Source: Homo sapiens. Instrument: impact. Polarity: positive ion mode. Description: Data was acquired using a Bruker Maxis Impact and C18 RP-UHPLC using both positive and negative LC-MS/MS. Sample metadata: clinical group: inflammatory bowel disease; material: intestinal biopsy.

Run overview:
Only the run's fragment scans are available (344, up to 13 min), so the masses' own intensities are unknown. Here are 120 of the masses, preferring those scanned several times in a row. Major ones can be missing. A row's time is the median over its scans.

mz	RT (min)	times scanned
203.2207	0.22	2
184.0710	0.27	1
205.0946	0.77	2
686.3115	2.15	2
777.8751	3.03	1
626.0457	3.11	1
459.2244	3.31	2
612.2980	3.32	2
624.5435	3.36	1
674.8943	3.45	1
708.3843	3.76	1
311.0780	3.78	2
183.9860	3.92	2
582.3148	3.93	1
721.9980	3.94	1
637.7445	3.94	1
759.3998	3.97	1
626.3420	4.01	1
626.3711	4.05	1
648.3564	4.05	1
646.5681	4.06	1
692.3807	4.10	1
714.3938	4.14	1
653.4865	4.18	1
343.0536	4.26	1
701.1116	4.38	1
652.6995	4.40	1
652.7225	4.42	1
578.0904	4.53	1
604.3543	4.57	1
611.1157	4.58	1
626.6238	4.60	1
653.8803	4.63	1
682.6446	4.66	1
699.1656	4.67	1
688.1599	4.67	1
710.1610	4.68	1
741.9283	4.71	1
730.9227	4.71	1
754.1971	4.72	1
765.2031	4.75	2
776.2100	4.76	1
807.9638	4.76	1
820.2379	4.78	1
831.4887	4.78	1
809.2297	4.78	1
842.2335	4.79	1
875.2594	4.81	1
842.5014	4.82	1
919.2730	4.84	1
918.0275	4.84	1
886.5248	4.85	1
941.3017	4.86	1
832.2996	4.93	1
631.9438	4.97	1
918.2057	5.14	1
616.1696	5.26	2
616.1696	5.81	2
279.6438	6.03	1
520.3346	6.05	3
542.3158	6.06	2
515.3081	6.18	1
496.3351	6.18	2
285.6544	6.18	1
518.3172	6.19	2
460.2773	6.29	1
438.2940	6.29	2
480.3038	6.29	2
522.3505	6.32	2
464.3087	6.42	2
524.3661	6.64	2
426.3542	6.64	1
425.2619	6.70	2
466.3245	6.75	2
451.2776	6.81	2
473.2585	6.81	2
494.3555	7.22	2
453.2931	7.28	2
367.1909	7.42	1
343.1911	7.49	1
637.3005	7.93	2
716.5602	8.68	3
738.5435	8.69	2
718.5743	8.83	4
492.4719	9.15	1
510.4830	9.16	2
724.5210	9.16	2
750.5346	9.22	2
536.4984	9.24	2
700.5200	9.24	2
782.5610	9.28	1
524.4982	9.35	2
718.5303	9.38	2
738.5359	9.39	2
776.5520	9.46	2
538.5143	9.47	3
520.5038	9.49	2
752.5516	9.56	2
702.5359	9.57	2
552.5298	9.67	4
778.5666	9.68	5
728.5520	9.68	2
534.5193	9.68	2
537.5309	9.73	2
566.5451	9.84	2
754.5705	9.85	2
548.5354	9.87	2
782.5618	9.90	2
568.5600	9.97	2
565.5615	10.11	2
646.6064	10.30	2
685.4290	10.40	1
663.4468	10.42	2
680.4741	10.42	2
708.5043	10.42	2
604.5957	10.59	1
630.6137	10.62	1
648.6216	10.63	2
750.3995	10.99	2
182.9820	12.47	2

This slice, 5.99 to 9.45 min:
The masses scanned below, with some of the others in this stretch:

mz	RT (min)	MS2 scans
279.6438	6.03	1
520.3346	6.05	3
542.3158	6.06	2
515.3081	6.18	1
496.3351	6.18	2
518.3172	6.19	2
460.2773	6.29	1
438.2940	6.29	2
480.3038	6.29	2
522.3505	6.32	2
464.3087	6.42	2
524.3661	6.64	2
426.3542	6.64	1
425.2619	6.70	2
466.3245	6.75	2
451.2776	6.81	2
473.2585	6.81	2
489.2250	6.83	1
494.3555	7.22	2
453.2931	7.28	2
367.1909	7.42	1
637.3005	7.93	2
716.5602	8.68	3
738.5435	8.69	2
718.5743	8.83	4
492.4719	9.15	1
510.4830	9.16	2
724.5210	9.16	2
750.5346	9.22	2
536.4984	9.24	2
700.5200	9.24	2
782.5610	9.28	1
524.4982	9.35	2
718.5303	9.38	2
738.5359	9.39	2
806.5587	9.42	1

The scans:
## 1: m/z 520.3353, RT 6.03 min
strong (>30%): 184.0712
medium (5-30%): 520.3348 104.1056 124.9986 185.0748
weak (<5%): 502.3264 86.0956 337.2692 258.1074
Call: Level 3: LPC 18:2 | C26H50NO7P | [M+H]+.
Peak formulas, by exact mass: 86.0956: C5H12N+; 104.1056: C5H14NO+; 124.9986: C2H6O4P+; 184.0712: C5H15NO4P+; 520.3348: C26H51NO7P+ precursor

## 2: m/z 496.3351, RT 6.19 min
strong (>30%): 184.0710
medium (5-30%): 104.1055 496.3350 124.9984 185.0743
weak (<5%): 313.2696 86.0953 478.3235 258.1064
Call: lysophosphatidylcholine; LPC 16:0; C24H50NO7P; [M+H]+.
Peak formulas, by exact mass: 86.0953: C5H12N+; 104.1055: C5H14NO+; 124.9984: C2H6O4P+; 184.0710: C5H15NO4P+; 313.2696: C19H37O3+; 496.3350: C24H51NO7P+ precursor

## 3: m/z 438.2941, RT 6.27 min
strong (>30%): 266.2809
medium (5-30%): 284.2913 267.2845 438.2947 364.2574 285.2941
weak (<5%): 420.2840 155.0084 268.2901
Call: Level 3: C21H44NO6P | [M+H]+ | LPE O-16:1 or isomer.
Peak formulas, by exact mass: 155.0084: C3H8O5P+; 266.2809: C18H36N+; 438.2947: C21H45NO6P+ precursor

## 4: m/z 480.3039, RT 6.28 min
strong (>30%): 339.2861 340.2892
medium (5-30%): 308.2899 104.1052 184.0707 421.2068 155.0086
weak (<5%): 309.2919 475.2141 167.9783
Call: Composition C23H47NO7P+; not identified further. (p = 1.00).
Peak formulas, by exact mass: 104.1052: C5H14NO+; 155.0086: C3H8O5P+; 184.0707: C5H15NO4P+; 339.2861: C21H39O3+

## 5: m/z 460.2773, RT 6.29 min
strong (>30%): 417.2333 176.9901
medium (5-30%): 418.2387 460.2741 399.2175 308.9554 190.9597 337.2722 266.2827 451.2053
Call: Comes out with scan 3, and together they fit one molecule, C21H44NO6P, as [M+H]+ there and [M+Na]+ here. Probably LPE O-16:1, C21H44NO6P, as [M+Na]+. This ion alone may not settle the call. (p = 0.81).
Peak formulas, by exact mass: 176.9901: C3H7NaO5P+; 417.2333: C19H39NaO6P+; 460.2741: C21H44NNaO6P+ precursor

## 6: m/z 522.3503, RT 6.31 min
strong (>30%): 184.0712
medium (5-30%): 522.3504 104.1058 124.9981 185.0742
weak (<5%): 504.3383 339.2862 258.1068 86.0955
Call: [M+H]+ of LPC 18:1, C26H52NO7P (rule-based lipid annotation).
Peak formulas, by exact mass: 104.1058: C5H14NO+; 124.9981: C2H6O4P+; 184.0712: C5H15NO4P+; 339.2862: C21H39O3+; 504.3383: C26H51NO6P+; 522.3504: C26H53NO7P+ precursor

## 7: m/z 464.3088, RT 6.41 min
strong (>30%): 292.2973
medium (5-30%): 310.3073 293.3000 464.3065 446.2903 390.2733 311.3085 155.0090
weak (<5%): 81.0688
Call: Lipid LPE O-18:2 (C23H46NO6P, [M+H]+); chains and positions are not fixed. (p = 0.93).
Peak formulas, by exact mass: 81.0688: C6H9+; 155.0090: C3H8O5P+; 292.2973: C20H38N+; 310.3073: C20H40NO+; 390.2733: C20H41NO4P+; 464.3065: C23H47NO6P+ precursor

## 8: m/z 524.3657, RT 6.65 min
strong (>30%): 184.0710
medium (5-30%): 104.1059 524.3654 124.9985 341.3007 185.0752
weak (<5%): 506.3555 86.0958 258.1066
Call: lysophosphatidylcholine; LPC 18:0; C26H54NO7P; [M+H]+.
Peak formulas, by exact mass: 104.1059: C5H14NO+; 124.9985: C2H6O4P+; 184.0710: C5H15NO4P+; 341.3007: C21H41O3+; 506.3555: C26H53NO6P+; 524.3654: C26H55NO7P+ precursor

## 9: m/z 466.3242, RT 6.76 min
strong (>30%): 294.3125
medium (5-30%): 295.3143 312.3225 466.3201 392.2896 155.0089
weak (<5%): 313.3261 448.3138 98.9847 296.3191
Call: C23H49NO6P+; most likely C23H48NO6P as [M+H]+. No structure assigned. (p = 0.98).
Peak formulas, by exact mass: 155.0089: C3H8O5P+; 294.3125: C20H40N+; 312.3225: C20H42NO+; 466.3201: C23H49NO6P+ precursor
Possible structures for C23H48NO6P [M+H]+ (probability): CCCCCCCCC=CCCCCCCCCNCCOP(=O)(O)OCC(O)CO (in silico): 0.09; none of these: 0.91

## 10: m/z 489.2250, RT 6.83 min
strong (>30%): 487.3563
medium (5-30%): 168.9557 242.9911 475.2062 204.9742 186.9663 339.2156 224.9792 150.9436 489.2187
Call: Unassigned.

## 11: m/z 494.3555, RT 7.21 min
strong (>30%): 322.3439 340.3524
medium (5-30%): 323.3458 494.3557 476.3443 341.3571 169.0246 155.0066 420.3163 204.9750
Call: Lipid LPE O-20:1 (C25H52NO6P, [M+H]+); chains and positions are not fixed. (p = 0.96).
Peak formulas, by exact mass: 169.0246: C4H10O5P+; 322.3439: C22H44N+; 476.3443: C25H51NO5P+; 494.3557: C25H53NO6P+ precursor

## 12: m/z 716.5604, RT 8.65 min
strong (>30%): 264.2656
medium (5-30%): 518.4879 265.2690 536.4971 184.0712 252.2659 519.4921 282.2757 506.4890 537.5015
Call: [M+H]+ of C40H77NO9. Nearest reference: HexCer 34:1;O3; the fit is partial.
Peak formulas, by exact mass: 252.2659: C17H34N+; 264.2656: C18H34N+; 282.2757: C18H36NO+; 506.4890: C33H64NO2+; 518.4879: C34H64NO2+; 536.4971: C34H66NO3+

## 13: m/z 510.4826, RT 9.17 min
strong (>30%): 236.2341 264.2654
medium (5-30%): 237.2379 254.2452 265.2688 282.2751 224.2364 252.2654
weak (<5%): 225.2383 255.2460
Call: Cer 32:1;O2, C32H63NO3, [M+H]+; ceramide by its class-specific fragments. Sum composition; the individual chains are not resolved.
Peak formulas, by exact mass: 236.2341: C16H30N+; 252.2654: C17H34N+; 254.2452: C16H32NO+; 264.2654: C18H34N+; 282.2751: C18H36NO+

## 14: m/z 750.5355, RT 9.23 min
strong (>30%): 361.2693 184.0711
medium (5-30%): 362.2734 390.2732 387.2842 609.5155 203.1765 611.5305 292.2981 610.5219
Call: Composition C43H77NO7P+; not identified further. (p = 1.00).
Peak formulas, by exact mass: 184.0711: C5H15NO4P+; 203.1765: C15H23+; 361.2693: C23H37O3+; 387.2842: C25H39O3+; 390.2732: C20H41NO4P+

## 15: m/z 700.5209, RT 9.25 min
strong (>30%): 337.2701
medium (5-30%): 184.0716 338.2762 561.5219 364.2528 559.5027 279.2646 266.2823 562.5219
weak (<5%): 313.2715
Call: Composition C39H75NO7P+; not identified further. (p = 1.00).
Peak formulas, by exact mass: 184.0716: C5H15NO4P+; 279.2646: C19H35O+; 337.2701: C21H37O3+; 559.5027: C37H67O3+

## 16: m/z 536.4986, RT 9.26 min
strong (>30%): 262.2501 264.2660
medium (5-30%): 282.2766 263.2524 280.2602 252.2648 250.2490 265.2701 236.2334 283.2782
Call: Cer 34:2;O2, C34H65NO3, [M+H]+; ceramide by its class-specific fragments.
Peak formulas, by exact mass: 262.2501: C18H32N+; 264.2660: C18H34N+; 280.2602: C18H34NO+; 282.2766: C18H36NO+

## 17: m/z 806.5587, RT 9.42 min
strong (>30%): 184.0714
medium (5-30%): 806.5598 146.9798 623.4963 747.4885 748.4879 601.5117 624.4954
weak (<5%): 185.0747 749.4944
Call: C46H81NO8P+; most likely C46H80NO8P as [M+H]+. No structure assigned. (p = 0.90).
Peak formulas, by exact mass: 184.0714: C5H15NO4P+; 601.5117: C39H69O4+; 623.4963: C41H67O4+; 747.4885: C43H72O8P+; 806.5598: C46H81NO8P+ precursor

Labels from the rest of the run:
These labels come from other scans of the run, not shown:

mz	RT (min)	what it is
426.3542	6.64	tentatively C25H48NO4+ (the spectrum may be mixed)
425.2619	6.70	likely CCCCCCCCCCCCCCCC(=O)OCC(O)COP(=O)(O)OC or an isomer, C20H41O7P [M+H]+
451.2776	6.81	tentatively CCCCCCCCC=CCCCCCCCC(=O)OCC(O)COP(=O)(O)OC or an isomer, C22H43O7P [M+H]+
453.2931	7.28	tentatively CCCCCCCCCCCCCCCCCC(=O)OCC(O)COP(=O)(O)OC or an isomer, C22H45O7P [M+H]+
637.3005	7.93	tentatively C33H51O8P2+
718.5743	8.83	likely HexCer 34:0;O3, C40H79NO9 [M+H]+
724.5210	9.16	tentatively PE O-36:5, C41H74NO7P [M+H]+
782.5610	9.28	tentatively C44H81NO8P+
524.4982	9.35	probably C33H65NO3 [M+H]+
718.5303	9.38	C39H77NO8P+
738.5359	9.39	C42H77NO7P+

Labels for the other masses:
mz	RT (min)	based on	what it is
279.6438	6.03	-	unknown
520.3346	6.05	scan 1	LPC 18:2, C26H50NO7P [M+H]+
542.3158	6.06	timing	probably [M+Na]+ of the molecule that gives 520.3346 (LPC 18:2)
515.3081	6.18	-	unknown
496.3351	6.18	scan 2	LPC 16:0, C24H50NO7P [M+H]+
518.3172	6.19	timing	probably [M+Na]+ of the molecule that gives 496.3351 (LPC 16:0)
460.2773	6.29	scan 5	likely LPE O-16:1, C21H44NO6P [M+Na]+
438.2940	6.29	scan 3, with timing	probably [M+H]+ of the molecule that gives 460.2773 (likely LPE O-16:1)
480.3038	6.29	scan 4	C23H47NO7P+
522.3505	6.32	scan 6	LPC 18:1, C26H52NO7P [M+H]+
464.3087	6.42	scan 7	LPE O-18:2, C23H46NO6P [M+H]+
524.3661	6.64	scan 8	LPC 18:0, C26H54NO7P [M+H]+
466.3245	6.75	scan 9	probably C23H48NO6P [M+H]+
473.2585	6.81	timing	probably [M+Na]+ of the molecule that gives 451.2776 (tentatively CCCCCCCCC=CCCCCCCCC(=O)OCC(O)COP(=O)(O)OC or an isomer)
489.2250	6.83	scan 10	unknown
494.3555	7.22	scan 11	LPE O-20:1, C25H52NO6P [M+H]+
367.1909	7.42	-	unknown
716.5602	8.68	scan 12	tentatively HexCer 34:1;O3 or an isomer, C40H77NO9 [M+H]+
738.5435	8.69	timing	probably [M+Na]+ of the molecule that gives 716.5602 (tentatively HexCer 34:1;O3 or an isomer)
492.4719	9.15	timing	probably [M+H-H2O]+ of the molecule that gives 510.4830 (Cer 32:1;O2)
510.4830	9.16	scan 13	Cer 32:1;O2, C32H63NO3 [M+H]+
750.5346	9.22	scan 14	C43H77NO7P+
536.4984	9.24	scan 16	Cer 34:2;O2, C34H65NO3 [M+H]+
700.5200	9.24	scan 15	C39H75NO7P+
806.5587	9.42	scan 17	probably C46H80NO8P [M+H]+

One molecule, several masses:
- At 6.05 min, 2 masses probably come from one molecule, LPC 18:2 (C26H50NO7P): 520.3346 [M+H]+ and 542.3158 [M+Na]+.
- At 6.18 min, 2 masses probably come from one molecule, LPC 16:0 (C24H50NO7P): 496.3351 [M+H]+ and 518.3172 [M+Na]+.
- At 6.29 min, 2 masses probably come from one molecule, likely LPE O-16:1 (C21H44NO6P): 460.2773 [M+Na]+ and 438.2940 [M+H]+.
- At 6.81 min, 2 masses probably come from one molecule, tentatively CCCCCCCCC=CCCCCCCCC(=O)OCC(O)COP(=O)(O)OC or an isomer (C22H43O7P): 451.2776 [M+H]+ and 473.2585 [M+Na]+.
- At 8.68 min, 2 masses probably come from one molecule, tentatively HexCer 34:1;O3 or an isomer (C40H77NO9): 716.5602 [M+H]+ and 738.5435 [M+Na]+.
- At 9.16 min, 2 masses probably come from one molecule, Cer 32:1;O2 (C32H63NO3): 510.4830 [M+H]+ and 492.4719 [M+H-H2O]+.